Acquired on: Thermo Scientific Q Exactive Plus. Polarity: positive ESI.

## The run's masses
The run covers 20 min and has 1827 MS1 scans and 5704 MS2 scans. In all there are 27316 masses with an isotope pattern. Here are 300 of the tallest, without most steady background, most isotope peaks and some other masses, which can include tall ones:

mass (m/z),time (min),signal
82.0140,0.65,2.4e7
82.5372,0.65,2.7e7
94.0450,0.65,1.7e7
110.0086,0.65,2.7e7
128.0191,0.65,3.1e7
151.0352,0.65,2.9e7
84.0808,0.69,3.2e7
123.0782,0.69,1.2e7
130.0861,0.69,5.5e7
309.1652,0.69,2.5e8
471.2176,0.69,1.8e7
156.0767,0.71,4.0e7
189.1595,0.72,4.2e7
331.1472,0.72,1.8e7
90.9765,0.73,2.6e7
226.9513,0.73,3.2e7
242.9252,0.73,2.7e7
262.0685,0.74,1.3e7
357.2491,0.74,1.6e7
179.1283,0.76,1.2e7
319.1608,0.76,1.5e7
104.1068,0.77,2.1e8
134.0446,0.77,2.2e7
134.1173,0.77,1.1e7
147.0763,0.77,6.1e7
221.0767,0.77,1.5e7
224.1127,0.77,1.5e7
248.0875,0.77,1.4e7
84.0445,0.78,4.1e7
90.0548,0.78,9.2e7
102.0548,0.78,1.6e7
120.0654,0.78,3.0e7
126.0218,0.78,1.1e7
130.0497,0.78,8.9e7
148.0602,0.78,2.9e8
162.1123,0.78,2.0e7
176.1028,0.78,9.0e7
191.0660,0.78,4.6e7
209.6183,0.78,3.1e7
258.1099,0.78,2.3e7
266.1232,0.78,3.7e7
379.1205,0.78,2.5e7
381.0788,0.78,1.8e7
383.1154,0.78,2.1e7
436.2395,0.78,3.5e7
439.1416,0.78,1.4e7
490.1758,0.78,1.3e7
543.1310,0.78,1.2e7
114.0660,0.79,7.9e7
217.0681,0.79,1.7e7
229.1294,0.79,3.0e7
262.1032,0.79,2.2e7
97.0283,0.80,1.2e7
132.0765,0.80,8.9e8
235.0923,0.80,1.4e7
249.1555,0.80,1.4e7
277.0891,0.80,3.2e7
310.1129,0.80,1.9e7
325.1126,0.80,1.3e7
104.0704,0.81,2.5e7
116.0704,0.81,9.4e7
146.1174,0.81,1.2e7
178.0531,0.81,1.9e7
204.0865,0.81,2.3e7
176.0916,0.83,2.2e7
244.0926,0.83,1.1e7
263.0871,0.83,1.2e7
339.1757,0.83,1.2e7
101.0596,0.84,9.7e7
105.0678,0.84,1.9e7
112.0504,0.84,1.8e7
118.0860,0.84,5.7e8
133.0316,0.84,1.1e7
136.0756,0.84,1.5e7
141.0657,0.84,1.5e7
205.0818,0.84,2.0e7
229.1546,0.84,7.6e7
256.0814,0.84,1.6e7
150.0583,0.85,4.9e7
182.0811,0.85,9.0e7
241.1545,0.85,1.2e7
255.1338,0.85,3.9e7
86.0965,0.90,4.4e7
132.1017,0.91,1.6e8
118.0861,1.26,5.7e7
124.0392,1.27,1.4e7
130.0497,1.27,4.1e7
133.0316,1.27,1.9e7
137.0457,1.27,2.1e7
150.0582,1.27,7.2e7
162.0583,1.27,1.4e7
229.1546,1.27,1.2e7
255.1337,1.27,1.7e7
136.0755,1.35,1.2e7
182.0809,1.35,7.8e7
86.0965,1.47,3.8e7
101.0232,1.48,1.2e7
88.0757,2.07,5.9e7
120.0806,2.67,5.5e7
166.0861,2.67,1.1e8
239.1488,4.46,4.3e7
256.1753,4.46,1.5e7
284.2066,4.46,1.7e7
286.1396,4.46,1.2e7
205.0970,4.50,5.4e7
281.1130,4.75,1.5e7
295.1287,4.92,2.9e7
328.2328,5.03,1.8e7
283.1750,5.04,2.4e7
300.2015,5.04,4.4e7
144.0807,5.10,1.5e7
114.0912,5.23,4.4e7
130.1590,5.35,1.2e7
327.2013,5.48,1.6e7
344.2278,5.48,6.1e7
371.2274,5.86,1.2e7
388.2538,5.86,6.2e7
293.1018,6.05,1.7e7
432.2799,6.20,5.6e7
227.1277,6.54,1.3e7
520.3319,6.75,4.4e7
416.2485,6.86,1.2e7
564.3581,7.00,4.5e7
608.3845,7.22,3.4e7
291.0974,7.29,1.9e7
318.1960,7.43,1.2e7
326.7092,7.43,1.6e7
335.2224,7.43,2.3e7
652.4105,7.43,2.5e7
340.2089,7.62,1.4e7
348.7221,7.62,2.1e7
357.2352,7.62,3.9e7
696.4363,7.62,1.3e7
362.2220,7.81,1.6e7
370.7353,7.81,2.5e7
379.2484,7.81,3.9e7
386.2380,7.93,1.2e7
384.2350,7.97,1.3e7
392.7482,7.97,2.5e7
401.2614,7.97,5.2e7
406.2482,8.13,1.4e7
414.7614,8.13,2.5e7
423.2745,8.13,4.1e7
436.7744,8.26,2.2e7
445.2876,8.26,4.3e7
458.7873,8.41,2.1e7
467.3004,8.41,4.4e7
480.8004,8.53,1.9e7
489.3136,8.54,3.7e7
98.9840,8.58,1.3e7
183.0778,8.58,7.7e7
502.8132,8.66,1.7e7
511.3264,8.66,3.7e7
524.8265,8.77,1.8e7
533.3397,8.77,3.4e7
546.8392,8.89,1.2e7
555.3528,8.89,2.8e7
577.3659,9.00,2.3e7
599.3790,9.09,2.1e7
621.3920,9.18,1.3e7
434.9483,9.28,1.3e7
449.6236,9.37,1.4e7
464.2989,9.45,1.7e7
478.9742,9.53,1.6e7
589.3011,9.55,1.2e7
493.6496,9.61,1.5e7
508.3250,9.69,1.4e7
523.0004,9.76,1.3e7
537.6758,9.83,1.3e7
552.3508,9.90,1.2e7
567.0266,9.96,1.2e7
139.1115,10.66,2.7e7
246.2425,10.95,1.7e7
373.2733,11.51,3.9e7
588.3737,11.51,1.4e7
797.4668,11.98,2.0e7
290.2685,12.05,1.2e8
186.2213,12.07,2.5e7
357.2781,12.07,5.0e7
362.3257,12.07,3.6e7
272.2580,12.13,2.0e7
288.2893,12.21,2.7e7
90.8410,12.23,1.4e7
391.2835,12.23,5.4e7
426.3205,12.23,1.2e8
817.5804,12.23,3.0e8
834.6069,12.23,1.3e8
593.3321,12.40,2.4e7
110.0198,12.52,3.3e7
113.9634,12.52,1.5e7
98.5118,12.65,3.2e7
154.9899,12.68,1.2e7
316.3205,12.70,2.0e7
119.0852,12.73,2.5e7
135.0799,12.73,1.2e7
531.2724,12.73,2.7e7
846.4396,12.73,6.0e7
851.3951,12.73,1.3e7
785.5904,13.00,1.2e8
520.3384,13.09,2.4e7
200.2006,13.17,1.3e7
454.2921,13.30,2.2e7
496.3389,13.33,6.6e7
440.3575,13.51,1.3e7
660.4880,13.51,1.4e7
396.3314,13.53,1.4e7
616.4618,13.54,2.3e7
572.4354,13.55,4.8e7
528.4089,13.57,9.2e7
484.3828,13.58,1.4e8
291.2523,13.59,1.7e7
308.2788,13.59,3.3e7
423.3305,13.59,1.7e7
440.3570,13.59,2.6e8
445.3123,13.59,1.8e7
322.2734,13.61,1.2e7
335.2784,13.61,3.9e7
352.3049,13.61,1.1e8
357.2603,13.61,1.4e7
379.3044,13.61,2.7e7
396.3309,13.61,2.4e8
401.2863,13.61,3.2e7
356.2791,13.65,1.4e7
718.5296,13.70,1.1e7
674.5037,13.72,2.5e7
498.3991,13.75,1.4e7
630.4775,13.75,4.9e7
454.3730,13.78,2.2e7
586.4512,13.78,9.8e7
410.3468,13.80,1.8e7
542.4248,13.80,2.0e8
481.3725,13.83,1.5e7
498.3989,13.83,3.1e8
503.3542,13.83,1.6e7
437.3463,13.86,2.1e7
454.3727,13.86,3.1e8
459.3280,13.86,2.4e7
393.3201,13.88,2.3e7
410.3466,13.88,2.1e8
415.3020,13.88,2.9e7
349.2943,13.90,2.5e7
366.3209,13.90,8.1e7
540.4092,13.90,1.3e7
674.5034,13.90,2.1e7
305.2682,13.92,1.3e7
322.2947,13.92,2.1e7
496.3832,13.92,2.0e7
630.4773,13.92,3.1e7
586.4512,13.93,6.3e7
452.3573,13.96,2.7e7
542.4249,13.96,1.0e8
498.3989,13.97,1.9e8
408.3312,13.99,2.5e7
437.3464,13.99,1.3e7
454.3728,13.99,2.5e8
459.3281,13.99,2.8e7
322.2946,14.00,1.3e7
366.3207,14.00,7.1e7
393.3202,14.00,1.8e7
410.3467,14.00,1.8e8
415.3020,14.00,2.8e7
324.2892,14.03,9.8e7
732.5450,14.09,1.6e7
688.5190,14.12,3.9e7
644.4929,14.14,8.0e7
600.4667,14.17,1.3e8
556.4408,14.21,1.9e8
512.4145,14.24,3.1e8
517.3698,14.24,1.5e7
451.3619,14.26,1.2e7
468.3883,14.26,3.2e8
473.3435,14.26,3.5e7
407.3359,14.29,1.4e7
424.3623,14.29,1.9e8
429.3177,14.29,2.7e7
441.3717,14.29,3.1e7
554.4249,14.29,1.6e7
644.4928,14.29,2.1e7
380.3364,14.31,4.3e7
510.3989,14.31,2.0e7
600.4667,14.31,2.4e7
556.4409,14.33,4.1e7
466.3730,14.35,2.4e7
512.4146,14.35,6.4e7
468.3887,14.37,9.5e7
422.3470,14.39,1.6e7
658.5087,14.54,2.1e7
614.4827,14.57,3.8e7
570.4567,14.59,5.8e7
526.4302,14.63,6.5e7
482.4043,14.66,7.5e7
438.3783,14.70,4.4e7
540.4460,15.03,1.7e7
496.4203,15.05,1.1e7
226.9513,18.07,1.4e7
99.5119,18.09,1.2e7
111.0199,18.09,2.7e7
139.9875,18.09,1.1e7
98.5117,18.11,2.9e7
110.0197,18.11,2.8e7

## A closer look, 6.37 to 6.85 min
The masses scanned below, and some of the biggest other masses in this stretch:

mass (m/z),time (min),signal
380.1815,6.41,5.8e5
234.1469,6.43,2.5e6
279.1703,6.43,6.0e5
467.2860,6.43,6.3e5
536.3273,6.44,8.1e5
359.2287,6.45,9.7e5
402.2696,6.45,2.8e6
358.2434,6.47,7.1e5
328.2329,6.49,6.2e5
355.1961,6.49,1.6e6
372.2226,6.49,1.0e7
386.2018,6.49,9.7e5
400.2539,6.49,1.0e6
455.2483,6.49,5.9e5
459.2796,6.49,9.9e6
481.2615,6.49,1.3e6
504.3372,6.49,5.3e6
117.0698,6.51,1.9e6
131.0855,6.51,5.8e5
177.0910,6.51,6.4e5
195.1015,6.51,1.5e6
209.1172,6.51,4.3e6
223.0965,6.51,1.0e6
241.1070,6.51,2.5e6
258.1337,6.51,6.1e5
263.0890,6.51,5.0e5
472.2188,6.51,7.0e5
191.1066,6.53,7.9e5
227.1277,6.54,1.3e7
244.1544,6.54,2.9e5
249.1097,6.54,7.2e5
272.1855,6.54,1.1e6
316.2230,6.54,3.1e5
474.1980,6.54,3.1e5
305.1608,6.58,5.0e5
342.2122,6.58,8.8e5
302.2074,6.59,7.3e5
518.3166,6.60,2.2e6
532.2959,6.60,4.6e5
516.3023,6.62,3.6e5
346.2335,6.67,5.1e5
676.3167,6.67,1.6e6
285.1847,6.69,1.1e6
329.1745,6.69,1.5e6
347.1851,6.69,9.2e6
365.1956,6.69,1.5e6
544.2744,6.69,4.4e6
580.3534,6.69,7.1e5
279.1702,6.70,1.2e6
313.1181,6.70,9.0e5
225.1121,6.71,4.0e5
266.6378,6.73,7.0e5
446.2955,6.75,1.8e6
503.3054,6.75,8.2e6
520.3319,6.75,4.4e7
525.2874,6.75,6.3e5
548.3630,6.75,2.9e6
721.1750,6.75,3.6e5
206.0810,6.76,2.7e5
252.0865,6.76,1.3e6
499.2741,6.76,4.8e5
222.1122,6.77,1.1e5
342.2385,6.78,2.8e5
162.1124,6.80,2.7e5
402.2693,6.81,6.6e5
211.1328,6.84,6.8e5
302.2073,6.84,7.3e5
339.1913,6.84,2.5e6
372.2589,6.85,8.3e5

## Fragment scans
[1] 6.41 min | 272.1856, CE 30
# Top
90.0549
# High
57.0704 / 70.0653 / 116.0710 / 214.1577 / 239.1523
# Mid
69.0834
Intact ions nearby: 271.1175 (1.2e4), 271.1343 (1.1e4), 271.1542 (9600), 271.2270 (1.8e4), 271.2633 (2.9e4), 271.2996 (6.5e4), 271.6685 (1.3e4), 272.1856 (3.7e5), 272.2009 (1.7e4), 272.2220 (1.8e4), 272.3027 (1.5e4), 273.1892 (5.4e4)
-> Tentative composition C14H26NO4+.
Peaks:
  239.1523 C13H21NO3+•
  116.0710 C5H10NO2+
  90.0549 C3H8NO2+
  70.0653 C4H8N+
  57.0704 C4H9+
Structure candidates for C14H25NO4 [M+H]+, most likely first:
  ditert-butyl pyrrolidine-1,2-dicarboxylate, CC(C)(C)OC(=O)C1CCCN1C(=O)OC(C)(C)C (0.09)
  CC(C)CC(C)OCCC(=O)NC(C(=O)O)C1CC1 (0.04)
  something else (0.87)

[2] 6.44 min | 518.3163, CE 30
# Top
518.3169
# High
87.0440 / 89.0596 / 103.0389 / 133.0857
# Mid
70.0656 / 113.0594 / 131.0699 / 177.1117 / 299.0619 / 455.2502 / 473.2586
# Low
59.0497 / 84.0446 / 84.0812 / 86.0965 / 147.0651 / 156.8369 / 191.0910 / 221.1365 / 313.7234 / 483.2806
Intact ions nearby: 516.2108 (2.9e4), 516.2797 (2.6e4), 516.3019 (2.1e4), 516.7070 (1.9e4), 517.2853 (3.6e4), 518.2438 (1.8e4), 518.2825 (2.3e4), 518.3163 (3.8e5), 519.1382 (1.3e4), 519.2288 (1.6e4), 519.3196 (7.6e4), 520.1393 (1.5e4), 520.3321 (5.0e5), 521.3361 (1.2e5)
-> The ion is C22H48NO12+.
Peaks:
  518.3169 C22H48NO12+ precursor
  483.2806 C22H43O11+ (H2O + NH3 lost)
  473.2586 C20H41O12+ (C2H7N lost)
  191.0910 C8H15O5+
  177.1117 C8H17O4+
  147.0651 C6H11O4+
  131.0699 C6H11O3+
  113.0594 C6H9O2+
  103.0389 C4H7O3+
  89.0596 C4H9O2+
  87.0440 C4H7O2+
  59.0497 C3H7O+

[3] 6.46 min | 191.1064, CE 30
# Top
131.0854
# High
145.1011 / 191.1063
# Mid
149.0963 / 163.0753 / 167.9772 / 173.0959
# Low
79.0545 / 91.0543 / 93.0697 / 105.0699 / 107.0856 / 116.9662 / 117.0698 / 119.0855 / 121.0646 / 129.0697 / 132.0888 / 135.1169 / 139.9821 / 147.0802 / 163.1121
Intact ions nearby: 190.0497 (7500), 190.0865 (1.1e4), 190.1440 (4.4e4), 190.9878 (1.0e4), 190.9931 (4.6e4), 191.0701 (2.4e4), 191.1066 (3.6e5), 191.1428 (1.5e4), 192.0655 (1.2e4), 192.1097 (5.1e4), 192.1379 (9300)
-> The ion is C12H15O2+.
Peaks:
  191.1063 C12H15O2+ precursor
  173.0959 C12H13O+ (H2O lost)
  163.1121 C11H15O+ (CO lost)
  163.0753 C10H11O2+ (C2H4 lost)
  149.0963 C10H13O+ (C2H2O lost)
  147.0802 C10H11O+ (C2H4O lost)
  145.1011 C11H13+ (CH2O2 lost)
  135.1169 C10H15+ (C2O2 lost)
  131.0854 C10H11+ (C2H4O2 lost)
  129.0697 C10H9+ (C2H6O2 lost)
  121.0646 C8H9O+ (C4H6O lost)
  119.0855 C9H11+ (C3H4O2 lost)
  117.0698 C9H9+ (C3H6O2 lost)
  107.0856 C8H11+ (C4H4O2 lost)
  105.0699 C8H9+ (C4H6O2 lost)
  93.0697 C7H9+ (C5H6O2 lost)
  91.0543 C7H7+
  79.0545 C6H7+

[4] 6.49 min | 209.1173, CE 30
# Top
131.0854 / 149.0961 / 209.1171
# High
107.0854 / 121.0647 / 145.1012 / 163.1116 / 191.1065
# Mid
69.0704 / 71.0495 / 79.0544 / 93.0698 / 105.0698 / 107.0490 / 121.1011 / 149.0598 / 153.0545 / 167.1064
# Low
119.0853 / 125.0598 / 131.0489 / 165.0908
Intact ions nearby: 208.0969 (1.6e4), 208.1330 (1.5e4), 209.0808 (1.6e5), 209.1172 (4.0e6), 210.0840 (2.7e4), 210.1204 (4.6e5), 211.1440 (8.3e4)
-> [M+H-H2O]+ of C12H18O4; a weak lead is 12-hydroxyjasmonic acid, O=C(O)CC1CCC(=O)C1CC=CCCO or something close to it.
Peaks:
  209.1171 C12H17O3+ precursor
  191.1065 C12H15O2+ (H2O lost)
  167.1064 C10H15O2+ (C2H2O lost)
  165.0908 C10H13O2+ (C2H4O lost)
  163.1116 C11H15O+ (CH2O2 lost)
  153.0545 C8H9O3+ (C4H8 lost)
  149.0961 C10H13O+ (C2H4O2 lost)
  149.0598 C9H9O2+ (C3H8O lost)
  145.1012 C11H13+ (CH2O2 + H2O lost)
  131.0854 C10H11+ (C2H6O3 lost)
  131.0489 C9H7O+
  125.0598 C7H9O2+ (C5H8O lost)
  121.1011 C9H13+ (C3H4O3 lost)
  121.0647 C8H9O+ (C4H8O2 lost)
  119.0853 C9H11+ (C3H6O3 lost)
  107.0854 C8H11+
  107.0490 C7H7O+
  105.0698 C8H9+
  93.0698 C7H9+
  79.0544 C6H7+
  71.0495 C4H7O+
  69.0704 C5H9+
Structure candidates for C12H18O4 [M+H-H2O]+, most likely first:
  12-hydroxyjasmonic acid, O=C(O)CC1CCC(=O)C1CC=CCCO (0.18)
  4'-hydroxyjasmonic acid, CC(O)C=CCC1C(=O)CCC1CC(=O)O (0.06)
  something else (0.76)

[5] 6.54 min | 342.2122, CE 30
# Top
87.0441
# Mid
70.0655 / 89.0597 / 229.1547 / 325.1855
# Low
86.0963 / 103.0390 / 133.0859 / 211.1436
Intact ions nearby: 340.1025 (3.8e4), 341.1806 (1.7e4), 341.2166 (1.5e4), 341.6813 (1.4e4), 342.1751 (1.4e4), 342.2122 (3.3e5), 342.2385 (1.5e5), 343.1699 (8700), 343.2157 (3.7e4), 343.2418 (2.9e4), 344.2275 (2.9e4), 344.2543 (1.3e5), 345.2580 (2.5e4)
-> The ion is C14H32NO8+.
Peaks:
  325.1855 C14H29O8+ (NH3 lost)
  103.0390 C4H7O3+
  89.0597 C4H9O2+
  87.0441 C4H7O2+

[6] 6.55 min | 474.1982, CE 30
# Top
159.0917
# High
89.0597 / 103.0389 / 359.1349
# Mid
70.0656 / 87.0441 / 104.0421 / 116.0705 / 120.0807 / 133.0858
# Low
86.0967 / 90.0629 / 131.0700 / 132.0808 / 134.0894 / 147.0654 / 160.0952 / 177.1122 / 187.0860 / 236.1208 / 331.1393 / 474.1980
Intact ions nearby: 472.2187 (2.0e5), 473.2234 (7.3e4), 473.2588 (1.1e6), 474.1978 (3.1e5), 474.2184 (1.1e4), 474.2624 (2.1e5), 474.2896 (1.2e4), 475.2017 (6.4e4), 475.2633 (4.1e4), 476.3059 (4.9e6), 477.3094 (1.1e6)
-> Likely formula C22H27N5O7 ([M+H]+, ion C22H28N5O7+).
Peaks:
  474.1980 C22H28N5O7+ precursor
  359.1349 C17H19N4O5+
  331.1393 C16H19N4O4+
  187.0860 C11H11N2O+
  177.1122 C8H17O4+
  159.0917 C10H11N2+
  147.0654 C6H11O4+
  132.0808 C9H10N+
  120.0807 C8H10N+
  116.0705 C5H10NO2+
  103.0389 C4H7O3+
  89.0597 C4H9O2+
  87.0441 C4H7O2+
  86.0967 C5H12N+
  70.0656 C4H8N+

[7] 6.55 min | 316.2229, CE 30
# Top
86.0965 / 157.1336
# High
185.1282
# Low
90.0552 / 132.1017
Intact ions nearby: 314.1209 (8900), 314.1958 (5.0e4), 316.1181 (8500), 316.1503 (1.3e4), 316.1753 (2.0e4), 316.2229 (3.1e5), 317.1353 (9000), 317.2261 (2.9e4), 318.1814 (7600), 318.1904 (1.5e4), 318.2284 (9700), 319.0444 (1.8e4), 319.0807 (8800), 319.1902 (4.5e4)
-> Likely formula C15H29N3O4 ([M+H]+, ion C15H30N3O4+).
Peaks:
  185.1282 C9H17N2O2+
  157.1336 C8H17N2O+
  132.1017 C6H14NO2+
  90.0552 C3H8NO2+
  86.0965 C5H12N+
Structure candidates for C15H29N3O4 [M+H]+, most likely first:
  Ala-Ile-Ile, CCC(C)C(NC(=O)C(NC(=O)C(C)N)C(C)CC)C(=O)O (0.08)
  Ala-Ile-Leu, CCC(C)C(NC(=O)C(C)N)C(=O)NC(CC(C)C)C(=O)O (0.06)
  Ala-Leu-Ile, CCC(C)C(NC(=O)C(CC(C)C)NC(=O)C(C)N)C(=O)O (0.05)
  Ala-Leu-Leu, CC(C)CC(NC(=O)C(CC(C)C)NC(=O)C(C)N)C(=O)O (0.03)
  something else (0.78)

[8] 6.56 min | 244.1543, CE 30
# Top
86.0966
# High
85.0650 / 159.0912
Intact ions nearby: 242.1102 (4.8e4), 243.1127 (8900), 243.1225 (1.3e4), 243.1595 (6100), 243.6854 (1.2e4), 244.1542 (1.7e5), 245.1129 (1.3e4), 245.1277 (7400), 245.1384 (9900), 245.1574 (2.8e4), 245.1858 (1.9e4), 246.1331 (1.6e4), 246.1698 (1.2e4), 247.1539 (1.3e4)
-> The ion is C12H22NO4+. Another ion of the same compound would help confirm this.
Peaks:
  85.0650 C5H9O+

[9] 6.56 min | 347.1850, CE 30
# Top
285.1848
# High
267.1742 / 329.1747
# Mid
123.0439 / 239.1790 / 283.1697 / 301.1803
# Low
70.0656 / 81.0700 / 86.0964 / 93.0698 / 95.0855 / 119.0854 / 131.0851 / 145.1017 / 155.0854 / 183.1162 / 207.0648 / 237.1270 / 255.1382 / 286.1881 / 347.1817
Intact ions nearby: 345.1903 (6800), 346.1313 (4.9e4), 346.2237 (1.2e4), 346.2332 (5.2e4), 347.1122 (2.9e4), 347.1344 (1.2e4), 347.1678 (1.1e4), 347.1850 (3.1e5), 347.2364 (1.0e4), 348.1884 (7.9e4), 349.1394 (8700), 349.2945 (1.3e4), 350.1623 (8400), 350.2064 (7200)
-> The ion is C20H27O5+.
Peaks:
  347.1817 C20H27O5+ precursor
  329.1747 C20H25O4+ (H2O lost)
  301.1803 C19H25O3+ (CH2O2 lost)
  285.1848 C19H25O2+ (CH2O3 lost)
  283.1697 C19H23O2+ (CH2O2 + H2O lost)
  267.1742 C19H23O+ (CH4O4 lost)
  255.1382 C17H19O2+ (C3H8O3 lost)
  239.1790 C18H23+
  237.1270 C17H17O+
  207.0648 C11H11O4+
  183.1162 C14H15+
  155.0854 C12H11+
  145.1017 C11H13+
  131.0851 C10H11+
  123.0439 C7H7O2+
  119.0854 C9H11+
  95.0855 C7H11+
  93.0698 C7H9+
  81.0700 C6H9+

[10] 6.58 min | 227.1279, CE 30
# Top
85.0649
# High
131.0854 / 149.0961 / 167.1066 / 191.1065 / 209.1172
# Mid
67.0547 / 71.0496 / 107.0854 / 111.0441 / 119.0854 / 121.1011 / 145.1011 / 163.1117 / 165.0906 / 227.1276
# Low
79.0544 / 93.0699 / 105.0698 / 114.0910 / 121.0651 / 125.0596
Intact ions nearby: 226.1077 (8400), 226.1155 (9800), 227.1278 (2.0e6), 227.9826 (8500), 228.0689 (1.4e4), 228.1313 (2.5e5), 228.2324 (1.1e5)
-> Appears at about the same time as scan 4, and the two masses fit one molecule, C12H18O4, as [M+H-H2O]+ there and [M+H]+ here. [M+H]+ of C12H18O4. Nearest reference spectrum 12-hydroxyjasmonic acid, C1(CC=CCCO)C(=O)CCC1CC(=O)O; the fit is partial, so an isomer is as likely. Class: Fatty Acyls.
Peaks:
  227.1276 C12H19O4+ precursor
  209.1172 C12H17O3+ (H2O lost)
  191.1065 C12H15O2+ (2 H2O lost)
  167.1066 C10H15O2+ (C2H4O2 lost)
  165.0906 C10H13O2+ (C2H6O2 lost)
  163.1117 C11H15O+ (CH2O2 + H2O lost)
  149.0961 C10H13O+ (C2H6O3 lost)
  145.1011 C11H13+
  131.0854 C10H11+
  125.0596 C7H9O2+
  119.0854 C9H11+
  111.0441 C6H7O2+
  105.0698 C8H9+
  93.0699 C7H9+
  85.0649 C5H9O+
  79.0544 C6H7+
  71.0496 C4H7O+
  67.0547 C5H7+

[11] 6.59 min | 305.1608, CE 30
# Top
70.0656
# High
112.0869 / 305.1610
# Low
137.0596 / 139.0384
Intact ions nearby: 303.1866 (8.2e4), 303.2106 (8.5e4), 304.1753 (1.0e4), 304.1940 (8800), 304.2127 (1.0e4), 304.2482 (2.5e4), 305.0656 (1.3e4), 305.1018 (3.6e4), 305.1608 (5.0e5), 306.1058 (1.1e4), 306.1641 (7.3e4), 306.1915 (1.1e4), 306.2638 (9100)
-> Tentative composition C15H21N4O3+.
Peaks:
  305.1610 C15H21N4O3+ precursor
  139.0384 C7H7O3+
  137.0596 C8H9O2+
  112.0869 C5H10N3+
  70.0656 C4H8N+
Structure candidates for C15H20N4O3 [M+H]+, most likely first:
  COc1cc(C=CC(=O)NC2CCCN2C(=N)N)ccc1O (in silico) (0.13)
  something else (0.87)

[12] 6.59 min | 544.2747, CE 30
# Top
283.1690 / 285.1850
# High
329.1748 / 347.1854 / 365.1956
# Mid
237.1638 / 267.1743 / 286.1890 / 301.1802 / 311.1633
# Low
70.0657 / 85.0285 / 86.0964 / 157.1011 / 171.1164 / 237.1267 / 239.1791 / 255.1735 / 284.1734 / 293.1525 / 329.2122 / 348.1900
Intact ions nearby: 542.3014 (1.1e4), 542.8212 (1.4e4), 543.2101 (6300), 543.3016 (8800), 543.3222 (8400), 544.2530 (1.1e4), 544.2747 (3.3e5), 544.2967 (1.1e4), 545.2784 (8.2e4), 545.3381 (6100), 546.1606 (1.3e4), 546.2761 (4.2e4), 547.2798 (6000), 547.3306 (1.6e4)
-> Likely formula C26H38O11 ([M+NH4]+, ion C26H42NO11+).
Peaks:
  365.1956 C20H29O6+
  347.1854 C20H27O5+
  301.1802 C19H25O3+
  293.1525 C20H21O2+
  285.1850 C19H25O2+
  283.1690 C19H23O2+
  267.1743 C19H23O+
  255.1735 C18H23O+
  239.1791 C18H23+
  237.1638 C18H21+
  237.1267 C17H17O+
  171.1164 C13H15+
  157.1011 C12H13+
  85.0285 C4H5O2+

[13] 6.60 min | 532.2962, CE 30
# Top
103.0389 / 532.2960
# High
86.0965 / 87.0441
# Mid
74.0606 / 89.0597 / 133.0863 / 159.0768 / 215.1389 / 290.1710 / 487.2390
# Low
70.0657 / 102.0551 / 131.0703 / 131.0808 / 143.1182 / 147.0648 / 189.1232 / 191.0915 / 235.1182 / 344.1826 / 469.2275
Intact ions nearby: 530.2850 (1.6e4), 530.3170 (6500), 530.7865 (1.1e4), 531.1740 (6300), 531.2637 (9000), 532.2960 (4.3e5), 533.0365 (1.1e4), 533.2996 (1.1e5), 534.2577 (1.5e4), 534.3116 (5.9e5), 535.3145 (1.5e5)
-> The ion is C22H46NO13+. Likely class: Carboxylic acids and derivatives.
Peaks:
  532.2960 C22H46NO13+ precursor
  487.2390 C20H39O13+ (C2H7N lost)
  469.2275 C20H37O12+
  235.1182 C10H19O6+
  191.0915 C8H15O5+
  147.0648 C6H11O4+
  131.0703 C6H11O3+
  103.0389 C4H7O3+
  89.0597 C4H9O2+
  87.0441 C4H7O2+

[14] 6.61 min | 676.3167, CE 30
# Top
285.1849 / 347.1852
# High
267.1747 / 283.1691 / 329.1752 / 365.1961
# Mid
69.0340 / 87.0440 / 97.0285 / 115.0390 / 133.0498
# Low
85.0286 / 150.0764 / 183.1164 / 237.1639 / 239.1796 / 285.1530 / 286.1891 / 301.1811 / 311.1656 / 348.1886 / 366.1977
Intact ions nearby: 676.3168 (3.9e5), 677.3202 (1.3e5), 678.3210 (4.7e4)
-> Likely formula C31H46O15 ([M+NH4]+, ion C31H50NO15+). Likely class: Prenol lipids.
Peaks:
  365.1961 C20H29O6+
  347.1852 C20H27O5+
  329.1752 C20H25O4+
  285.1849 C19H25O2+
  283.1691 C19H23O2+
  267.1747 C19H23O+
  239.1796 C18H23+
  237.1639 C18H21+
  183.1164 C14H15+
  150.0764 C5H12NO4+
  133.0498 C5H9O4+
  115.0390 C5H7O3+
  97.0285 C5H5O2+
  87.0440 C4H7O2+
  85.0286 C4H5O2+
  69.0340 C4H5O+

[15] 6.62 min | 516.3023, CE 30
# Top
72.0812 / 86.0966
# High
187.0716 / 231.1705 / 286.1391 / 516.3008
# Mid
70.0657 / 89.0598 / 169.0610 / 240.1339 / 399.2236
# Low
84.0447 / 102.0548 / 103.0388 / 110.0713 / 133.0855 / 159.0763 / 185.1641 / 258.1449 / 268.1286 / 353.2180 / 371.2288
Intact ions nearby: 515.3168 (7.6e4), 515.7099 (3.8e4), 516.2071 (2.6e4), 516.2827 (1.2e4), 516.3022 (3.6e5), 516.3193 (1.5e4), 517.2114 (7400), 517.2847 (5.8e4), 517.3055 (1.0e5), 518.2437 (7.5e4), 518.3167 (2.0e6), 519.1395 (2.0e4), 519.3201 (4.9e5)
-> Likely formula C23H41N5O8 ([M+H]+, ion C23H42N5O8+).
Peaks:
  516.3008 C23H42N5O8+ precursor
  399.2236 C18H31N4O6+
  371.2288 C17H31N4O5+
  286.1391 C12H20N3O5+
  268.1286 C12H18N3O4+
  258.1449 C11H20N3O4+
  240.1339 C11H18N3O3+
  231.1705 C11H23N2O3+
  187.0716 C7H11N2O4+
  185.1641 C10H21N2O+
  169.0610 C7H9N2O3+
  159.0763 C6H11N2O3+
  110.0713 C5H8N3+
  103.0388 C4H7O3+
  102.0548 C4H8NO2+
  89.0598 C4H9O2+
  86.0966 C5H12N+
  84.0447 C4H6NO+
  72.0812 C4H10N+
  70.0657 C4H8N+

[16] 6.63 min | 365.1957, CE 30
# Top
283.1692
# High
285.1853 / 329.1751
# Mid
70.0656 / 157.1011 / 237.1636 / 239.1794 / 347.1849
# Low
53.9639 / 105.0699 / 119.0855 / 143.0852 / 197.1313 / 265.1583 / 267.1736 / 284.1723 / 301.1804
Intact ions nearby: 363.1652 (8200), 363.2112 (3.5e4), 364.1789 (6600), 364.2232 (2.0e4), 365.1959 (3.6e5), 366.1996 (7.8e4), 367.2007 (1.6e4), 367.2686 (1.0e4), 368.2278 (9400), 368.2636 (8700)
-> Elutes with scan 12, which has this ion among its fragments, so it may be a piece broken off in the ion source. Without that clue: Precursor ion composition C20H29O6+; no structure assigned.
Peaks:
  347.1849 C20H27O5+ (H2O lost)
  329.1751 C20H25O4+ (2 H2O lost)
  301.1804 C19H25O3+ (CH2O2 + H2O lost)
  285.1853 C19H25O2+ (CH4O4 lost)
  283.1692 C19H23O2+
  267.1736 C19H23O+
  265.1583 C19H21O+
  239.1794 C18H23+
  237.1636 C18H21+
  157.1011 C12H13+
  143.0852 C11H11+
  119.0855 C9H11+
  105.0699 C8H9+

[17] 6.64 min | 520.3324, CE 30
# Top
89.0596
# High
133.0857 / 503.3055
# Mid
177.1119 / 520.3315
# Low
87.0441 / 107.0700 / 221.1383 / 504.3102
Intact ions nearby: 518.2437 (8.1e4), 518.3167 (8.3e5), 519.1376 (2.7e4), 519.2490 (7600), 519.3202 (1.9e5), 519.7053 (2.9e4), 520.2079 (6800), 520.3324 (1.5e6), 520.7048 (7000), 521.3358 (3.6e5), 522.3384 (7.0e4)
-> Level 3: C22H46O12 | [M+NH4]+ | undecaethylene glycol or isomer | OCCOCCOCCOCCOCCOCCOCCOCCOCCOCCOCCO.
Peaks:
  520.3315 C22H50NO12+ precursor
  503.3055 C22H47O12+ (NH3 lost)
  221.1383 C10H21O5+
  177.1119 C8H17O4+
  89.0596 C4H9O2+
  87.0441 C4H7O2+

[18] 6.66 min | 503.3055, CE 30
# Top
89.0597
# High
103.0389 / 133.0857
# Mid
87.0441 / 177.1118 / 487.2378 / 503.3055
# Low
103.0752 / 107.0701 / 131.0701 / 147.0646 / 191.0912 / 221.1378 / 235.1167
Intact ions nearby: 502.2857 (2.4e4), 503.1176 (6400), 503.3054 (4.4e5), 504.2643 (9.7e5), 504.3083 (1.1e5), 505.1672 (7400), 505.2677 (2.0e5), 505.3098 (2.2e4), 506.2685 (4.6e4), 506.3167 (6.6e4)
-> Elutes with scan 17, and the two masses fit one molecule, C22H46O12, as [M+NH4]+ there and [M+H]+ here. [M+H]+ of C22H46O12. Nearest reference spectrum undecaethylene glycol, O(CCO)CCOCCOCCOCCOCCOCCOCCOCCOCCOCCO; the fit is partial, so an isomer is as likely. Class: Organooxygen compounds.
Peaks:
  503.3055 C22H47O12+ precursor
  221.1378 C10H21O5+
  177.1118 C8H17O4+
  131.0701 C6H11O3+
  107.0701 C4H11O3+
  89.0597 C4H9O2+
  87.0441 C4H7O2+

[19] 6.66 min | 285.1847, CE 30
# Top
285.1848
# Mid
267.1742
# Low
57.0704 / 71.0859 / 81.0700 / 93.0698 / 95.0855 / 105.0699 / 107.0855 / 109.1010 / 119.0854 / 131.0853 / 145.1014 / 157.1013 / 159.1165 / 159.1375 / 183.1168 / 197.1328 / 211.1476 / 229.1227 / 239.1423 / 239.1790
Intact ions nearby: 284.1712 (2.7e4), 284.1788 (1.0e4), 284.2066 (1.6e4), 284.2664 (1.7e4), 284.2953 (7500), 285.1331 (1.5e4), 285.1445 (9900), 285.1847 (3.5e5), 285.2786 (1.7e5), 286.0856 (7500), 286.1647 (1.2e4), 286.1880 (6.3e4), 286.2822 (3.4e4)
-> Appears at about the same time as scan 12, which has this ion among its fragments, so it may be a piece formed before the scan. Without that clue: The ion is C19H25O2+.
Peaks:
  285.1848 C19H25O2+ precursor
  267.1742 C19H23O+ (H2O lost)
  239.1790 C18H23+ (CH2O2 lost)
  239.1423 C17H19O+ (C2H6O lost)
  229.1227 C15H17O2+ (C4H8 lost)
  211.1476 C16H19+ (C3H6O2 lost)
  197.1328 C15H17+ (C4H8O2 lost)
  183.1168 C14H15+
  159.1375 C9H19O2+
  159.1165 C12H15+
  157.1013 C12H13+
  145.1014 C11H13+
  131.0853 C10H11+
  119.0854 C9H11+
  109.1010 C8H13+
  107.0855 C8H11+
  105.0699 C8H9+
  95.0855 C7H11+
  93.0698 C7H9+
  81.0700 C6H9+
  71.0859 C5H11+
  57.0704 C4H9+

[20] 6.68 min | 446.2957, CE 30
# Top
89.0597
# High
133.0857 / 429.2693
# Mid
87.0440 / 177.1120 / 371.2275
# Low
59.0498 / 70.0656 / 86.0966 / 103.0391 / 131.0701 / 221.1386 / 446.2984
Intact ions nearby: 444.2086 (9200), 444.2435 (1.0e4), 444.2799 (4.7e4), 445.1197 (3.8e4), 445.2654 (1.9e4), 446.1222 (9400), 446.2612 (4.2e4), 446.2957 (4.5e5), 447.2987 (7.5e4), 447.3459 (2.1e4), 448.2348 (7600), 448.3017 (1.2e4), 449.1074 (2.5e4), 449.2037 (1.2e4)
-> Likely formula C19H40O10 ([M+NH4]+, ion C19H44NO10+). Likely class: Organooxygen compounds.
Peaks:
  446.2984 C19H44NO10+ precursor
  429.2693 C19H41O10+ (NH3 lost)
  371.2275 C16H35O9+ (C3H9NO lost)
  177.1120 C8H17O4+
  131.0701 C6H11O3+
  89.0597 C4H9O2+
  87.0440 C4H7O2+
  59.0498 C3H7O+
Structure candidates for C19H40O10 [M+NH4]+, most likely first:
  CC(O)COCCOCCOCCOCCOCCOCCOCCOCCO (0.27)
  CC(CO)OCCOCCOCCOCCOCCOCCOCCOCCO (in silico) (0.09)
  nonaethylene glycol monomethyl ether, COCCOCCOCCOCCOCCOCCOCCOCCOCCO (0.07)
  OCCCOCCOCCOCCOCCOCCOCCOCCOCCO (in silico) (0.04)
  something else (0.53)

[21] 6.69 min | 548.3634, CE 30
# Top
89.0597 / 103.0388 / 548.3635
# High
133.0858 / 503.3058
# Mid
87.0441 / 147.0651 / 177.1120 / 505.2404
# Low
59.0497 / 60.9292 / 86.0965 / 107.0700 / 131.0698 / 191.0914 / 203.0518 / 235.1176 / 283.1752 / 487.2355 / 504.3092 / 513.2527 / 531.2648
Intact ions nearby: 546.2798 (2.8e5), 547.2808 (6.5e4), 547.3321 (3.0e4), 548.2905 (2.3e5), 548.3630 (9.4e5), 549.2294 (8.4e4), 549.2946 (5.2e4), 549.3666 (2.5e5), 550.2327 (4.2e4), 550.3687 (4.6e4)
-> Likely formula C24H50O12 ([M+NH4]+, ion C24H54NO12+). Likely class: Organooxygen compounds.
Peaks:
  548.3635 C24H54NO12+ precursor
  503.3058 C22H47O12+ (C2H7N lost)
  283.1752 C12H27O7+
  191.0914 C8H15O5+
  177.1120 C8H17O4+
  147.0651 C6H11O4+
  131.0698 C6H11O3+
  107.0700 C4H11O3+
  103.0388 C4H7O3+
  89.0597 C4H9O2+
  87.0441 C4H7O2+
  59.0497 C3H7O+

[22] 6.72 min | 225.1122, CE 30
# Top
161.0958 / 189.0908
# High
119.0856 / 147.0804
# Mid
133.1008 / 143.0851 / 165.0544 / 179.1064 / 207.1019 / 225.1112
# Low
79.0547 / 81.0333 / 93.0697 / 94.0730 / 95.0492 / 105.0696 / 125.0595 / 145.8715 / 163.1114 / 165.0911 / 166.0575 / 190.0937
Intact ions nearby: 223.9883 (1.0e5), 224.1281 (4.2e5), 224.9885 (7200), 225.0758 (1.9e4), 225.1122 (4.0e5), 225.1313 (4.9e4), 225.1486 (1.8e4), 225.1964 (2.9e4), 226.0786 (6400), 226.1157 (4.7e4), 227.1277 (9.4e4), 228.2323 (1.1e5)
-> The ion is C12H17O4+.
Peaks:
  225.1112 C12H17O4+ precursor
  207.1019 C12H15O3+ (H2O lost)
  189.0908 C12H13O2+ (2 H2O lost)
  179.1064 C11H15O2+ (CH2O2 lost)
  165.0911 C10H13O2+ (C2H4O2 lost)
  165.0544 C9H9O3+ (C3H8O lost)
  163.1114 C11H15O+ (CH2O3 lost)
  161.0958 C11H13O+ (CH2O2 + H2O lost)
  147.0804 C10H11O+ (C2H6O3 lost)
  143.0851 C11H11+
  125.0595 C7H9O2+
  119.0856 C9H11+
  105.0696 C8H9+
  95.0492 C6H7O+
  93.0697 C7H9+
  81.0333 C5H5O+
  79.0547 C6H7+

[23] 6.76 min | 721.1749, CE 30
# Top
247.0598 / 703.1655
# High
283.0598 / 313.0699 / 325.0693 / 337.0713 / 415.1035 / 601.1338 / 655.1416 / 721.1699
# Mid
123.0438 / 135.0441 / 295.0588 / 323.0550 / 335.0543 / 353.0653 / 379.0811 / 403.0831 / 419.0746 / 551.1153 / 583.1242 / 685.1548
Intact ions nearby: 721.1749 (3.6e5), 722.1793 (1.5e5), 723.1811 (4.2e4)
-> Precursor loses H2O to 703.1655, 2 H2O to 685.1548. Low-mass fragments fit 123.0438 C7H7O2+.

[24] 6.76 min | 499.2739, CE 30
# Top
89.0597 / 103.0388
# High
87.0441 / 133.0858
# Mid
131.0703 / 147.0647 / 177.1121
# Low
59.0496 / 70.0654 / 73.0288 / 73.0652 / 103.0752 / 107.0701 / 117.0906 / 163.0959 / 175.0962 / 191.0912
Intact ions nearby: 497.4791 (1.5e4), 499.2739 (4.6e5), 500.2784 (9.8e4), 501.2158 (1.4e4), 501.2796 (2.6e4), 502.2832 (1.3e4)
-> The ion is C22H43O12+.
Peaks:
  191.0912 C8H15O5+
  177.1121 C8H17O4+
  175.0962 C8H15O4+
  147.0647 C6H11O4+
  131.0703 C6H11O3+
  107.0701 C4H11O3+
  103.0752 C5H11O2+
  103.0388 C4H7O3+
  89.0597 C4H9O2+
  87.0441 C4H7O2+
  73.0288 C3H5O2+
  59.0496 C3H7O+

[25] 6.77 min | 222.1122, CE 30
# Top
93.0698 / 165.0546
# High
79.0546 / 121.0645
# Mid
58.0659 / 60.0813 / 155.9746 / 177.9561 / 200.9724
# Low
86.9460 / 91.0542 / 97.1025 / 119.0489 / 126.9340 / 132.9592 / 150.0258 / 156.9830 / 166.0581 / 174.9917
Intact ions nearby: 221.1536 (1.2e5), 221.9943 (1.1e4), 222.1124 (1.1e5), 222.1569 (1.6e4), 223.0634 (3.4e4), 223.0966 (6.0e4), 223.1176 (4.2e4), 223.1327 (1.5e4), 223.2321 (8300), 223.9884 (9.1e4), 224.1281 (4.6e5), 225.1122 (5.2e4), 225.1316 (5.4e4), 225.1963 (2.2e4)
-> Precursor loses C5H7NO3 to 93.0698. Low-mass fragments fit 121.0645 C8H9O+, 93.0698 C7H9+, 91.0542 C7H7+, 79.0546 C6H7+, 60.0813 C3H10N+.

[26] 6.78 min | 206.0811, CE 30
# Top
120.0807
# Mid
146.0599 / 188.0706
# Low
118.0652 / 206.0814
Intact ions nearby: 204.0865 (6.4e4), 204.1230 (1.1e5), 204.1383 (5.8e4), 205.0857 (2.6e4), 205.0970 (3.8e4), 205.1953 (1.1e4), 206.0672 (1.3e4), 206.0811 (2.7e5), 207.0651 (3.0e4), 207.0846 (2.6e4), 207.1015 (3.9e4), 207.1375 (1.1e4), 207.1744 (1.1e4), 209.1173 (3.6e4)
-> The ion is C11H12NO3+.
Peaks:
  206.0814 C11H12NO3+ precursor
  188.0706 C11H10NO2+ (H2O lost)
  146.0599 C9H8NO+ (C2H4O2 lost)
  120.0807 C8H10N+ (C3H2O3 lost)
  118.0652 C8H8N+ (C3H4O3 lost)
Structure candidates for C11H11NO3 [M+H]+, most likely first:
  3-(2,3-dihydroindol-1-yl)-3-oxopropanoic acid, O=C(O)CC(=O)N1CCc2ccccc21 (0.12)
  O=C(O)CC(=O)NC=Cc1ccccc1 (in silico) (0.03)
  something else (0.85)

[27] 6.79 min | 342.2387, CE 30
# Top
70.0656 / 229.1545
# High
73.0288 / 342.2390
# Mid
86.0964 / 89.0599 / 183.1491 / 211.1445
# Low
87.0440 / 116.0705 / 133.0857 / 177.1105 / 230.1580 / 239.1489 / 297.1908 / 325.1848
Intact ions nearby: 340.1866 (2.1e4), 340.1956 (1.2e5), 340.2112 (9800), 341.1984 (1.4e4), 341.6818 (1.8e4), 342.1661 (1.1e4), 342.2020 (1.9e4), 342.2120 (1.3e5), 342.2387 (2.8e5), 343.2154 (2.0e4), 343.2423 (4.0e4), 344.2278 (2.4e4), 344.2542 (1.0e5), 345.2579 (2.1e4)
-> Level 3: C17H31N3O4 | [M+H]+ | diprotin A or isomer | CCC(C)C(N)C(=O)N1CCCC1C(=O)NC(C(=O)O)C(C)CC.
Peaks:
  342.2390 C17H32N3O4+ precursor
  229.1545 C11H21N2O3+
  211.1445 C11H19N2O2+
  183.1491 C10H19N2O+
  116.0705 C5H10NO2+
  86.0964 C5H12N+
  70.0656 C4H8N+

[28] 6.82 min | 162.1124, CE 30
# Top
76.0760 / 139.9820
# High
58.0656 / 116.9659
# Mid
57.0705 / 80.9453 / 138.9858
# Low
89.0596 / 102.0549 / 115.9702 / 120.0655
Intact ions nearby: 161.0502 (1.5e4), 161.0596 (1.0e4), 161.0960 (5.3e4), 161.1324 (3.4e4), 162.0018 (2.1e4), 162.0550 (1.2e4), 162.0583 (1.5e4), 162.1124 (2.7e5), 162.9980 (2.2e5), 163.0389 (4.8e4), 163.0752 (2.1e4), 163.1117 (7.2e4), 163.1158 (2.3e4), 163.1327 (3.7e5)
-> The ion is C7H16NO3+.
Peaks:
  120.0655 C4H10NO3+ (C3H6 lost)
  102.0549 C4H8NO2+ (C3H8O lost)
  89.0596 C4H9O2+ (C3H7NO lost)
  76.0760 C3H10NO+ (C4H6O2 lost)
  58.0656 C3H8N+
  57.0705 C4H9+

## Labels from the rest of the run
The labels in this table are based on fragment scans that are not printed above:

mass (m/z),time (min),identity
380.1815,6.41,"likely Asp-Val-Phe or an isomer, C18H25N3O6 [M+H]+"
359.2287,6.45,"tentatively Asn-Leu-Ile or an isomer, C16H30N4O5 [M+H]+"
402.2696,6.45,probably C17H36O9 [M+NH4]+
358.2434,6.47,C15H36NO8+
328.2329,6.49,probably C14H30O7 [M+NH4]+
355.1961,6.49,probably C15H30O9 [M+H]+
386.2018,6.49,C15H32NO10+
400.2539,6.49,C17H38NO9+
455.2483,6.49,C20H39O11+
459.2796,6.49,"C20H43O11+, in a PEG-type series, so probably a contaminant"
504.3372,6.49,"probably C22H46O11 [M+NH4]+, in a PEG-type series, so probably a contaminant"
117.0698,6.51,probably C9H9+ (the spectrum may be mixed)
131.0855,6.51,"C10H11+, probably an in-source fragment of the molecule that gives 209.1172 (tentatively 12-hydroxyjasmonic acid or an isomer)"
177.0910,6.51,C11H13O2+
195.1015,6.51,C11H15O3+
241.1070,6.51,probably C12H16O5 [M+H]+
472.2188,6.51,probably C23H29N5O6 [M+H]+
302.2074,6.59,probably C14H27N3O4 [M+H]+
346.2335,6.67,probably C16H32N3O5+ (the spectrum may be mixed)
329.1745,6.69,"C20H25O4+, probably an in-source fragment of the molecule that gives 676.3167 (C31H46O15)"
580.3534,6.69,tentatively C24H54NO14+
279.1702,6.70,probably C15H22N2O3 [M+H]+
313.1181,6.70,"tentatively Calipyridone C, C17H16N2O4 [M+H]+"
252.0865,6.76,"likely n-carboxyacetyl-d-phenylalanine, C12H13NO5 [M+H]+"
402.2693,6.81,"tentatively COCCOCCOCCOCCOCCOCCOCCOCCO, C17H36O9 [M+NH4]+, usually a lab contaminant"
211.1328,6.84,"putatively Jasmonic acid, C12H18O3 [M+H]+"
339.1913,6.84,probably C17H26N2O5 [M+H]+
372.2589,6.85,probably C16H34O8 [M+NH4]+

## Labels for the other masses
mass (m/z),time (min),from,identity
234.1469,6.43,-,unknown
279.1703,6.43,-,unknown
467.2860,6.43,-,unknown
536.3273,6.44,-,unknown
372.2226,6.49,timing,probably [M+NH4]+ of the molecule that gives 355.1961 (C15H30O9)
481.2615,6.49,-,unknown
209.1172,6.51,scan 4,"tentatively 12-hydroxyjasmonic acid or an isomer, C12H18O4 [M+H-H2O]+"
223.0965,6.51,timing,probably [M+H-H2O]+ of the molecule that gives 241.1070 (C12H16O5)
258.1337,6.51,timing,probably [M+NH4]+ of the molecule that gives 241.1070 (C12H16O5)
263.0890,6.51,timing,probably [M+Na]+ of the molecule that gives 241.1070 (C12H16O5)
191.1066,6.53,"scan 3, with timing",probably [M+H-2H2O]+ of the molecule that gives 227.1277 (tentatively 12-hydroxyjasmonic acid or an isomer)
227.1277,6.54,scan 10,"tentatively 12-hydroxyjasmonic acid or an isomer, C12H18O4 [M+H]+"
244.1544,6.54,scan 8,probably C12H22NO4+
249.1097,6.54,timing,probably [M+Na]+ of the molecule that gives 227.1277 (tentatively 12-hydroxyjasmonic acid or an isomer)
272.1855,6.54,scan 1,tentatively C14H26NO4+
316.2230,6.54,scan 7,probably C15H29N3O4 [M+H]+
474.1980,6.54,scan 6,probably C22H27N5O7 [M+H]+
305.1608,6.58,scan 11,tentatively C15H21N4O3+
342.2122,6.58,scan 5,C14H32NO8+
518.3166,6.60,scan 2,"C22H48NO12+, in a PEG-type series, so probably a contaminant"
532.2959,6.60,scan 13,C22H46NO13+
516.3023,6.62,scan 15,probably C23H41N5O8 [M+H]+
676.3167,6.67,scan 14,probably C31H46O15 [M+NH4]+
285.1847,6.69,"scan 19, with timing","C19H25O2+, probably an in-source fragment of the molecule that gives 544.2744 (C26H38O11)"
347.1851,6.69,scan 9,C20H27O5+
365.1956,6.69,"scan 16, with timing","C20H29O6+, probably an in-source fragment of the molecule that gives 544.2744 (C26H38O11)"
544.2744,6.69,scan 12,probably C26H38O11 [M+NH4]+
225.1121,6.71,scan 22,C12H17O4+
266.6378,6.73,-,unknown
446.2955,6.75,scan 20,probably C19H40O10 [M+NH4]+
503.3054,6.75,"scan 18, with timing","probably [M+H]+ of the molecule that gives 520.3319 (tentatively undecaethylene glycol or an isomer), usually a lab contaminant"
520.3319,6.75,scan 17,"tentatively undecaethylene glycol or an isomer, C22H46O12 [M+NH4]+, usually a lab contaminant"
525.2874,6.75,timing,"probably [M+Na]+ of the molecule that gives 520.3319 (tentatively undecaethylene glycol or an isomer), usually a lab contaminant"
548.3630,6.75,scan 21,"probably C24H50O12 [M+NH4]+, in a PEG-type series, so probably a contaminant"
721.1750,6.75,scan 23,unknown
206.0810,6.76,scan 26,C11H12NO3+
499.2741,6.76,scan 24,C22H43O12+
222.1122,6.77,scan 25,unknown
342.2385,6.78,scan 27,"tentatively diprotin A or an isomer, C17H31N3O4 [M+H]+"
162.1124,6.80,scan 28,C7H16NO3+
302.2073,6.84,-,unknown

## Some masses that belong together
- At 6.49 min, 2 masses probably come from one molecule, C15H30O9: 355.1961 [M+H]+ and 372.2226 [M+NH4]+.
- At 6.51 min, 2 masses probably come from one molecule, tentatively 12-hydroxyjasmonic acid or an isomer (C12H18O4): 209.1172 [M+H-H2O]+ and 131.0855 fragment.
- At 6.51 min, 4 masses probably come from one molecule, C12H16O5: 241.1070 [M+H]+, 263.0890 [M+Na]+, 258.1337 [M+NH4]+ and 223.0965 [M+H-H2O]+.
- At 6.54 min, 3 masses probably come from one molecule, tentatively 12-hydroxyjasmonic acid or an isomer (C12H18O4): 227.1277 [M+H]+, 249.1097 [M+Na]+ and 191.1066 [M+H-2H2O]+.
- At 6.67 min, 2 masses probably come from one molecule, C31H46O15: 676.3167 [M+NH4]+ and 329.1745 fragment.
- At 6.69 min, 3 masses probably come from one molecule, C26H38O11: 544.2744 [M+NH4]+, 285.1847 fragment and 365.1956 fragment.
- At 6.75 min, 3 masses probably come from one molecule, tentatively undecaethylene glycol or an isomer (C22H46O12), usually a lab contaminant: 520.3319 [M+NH4]+, 503.3054 [M+H]+ and 525.2874 [M+Na]+.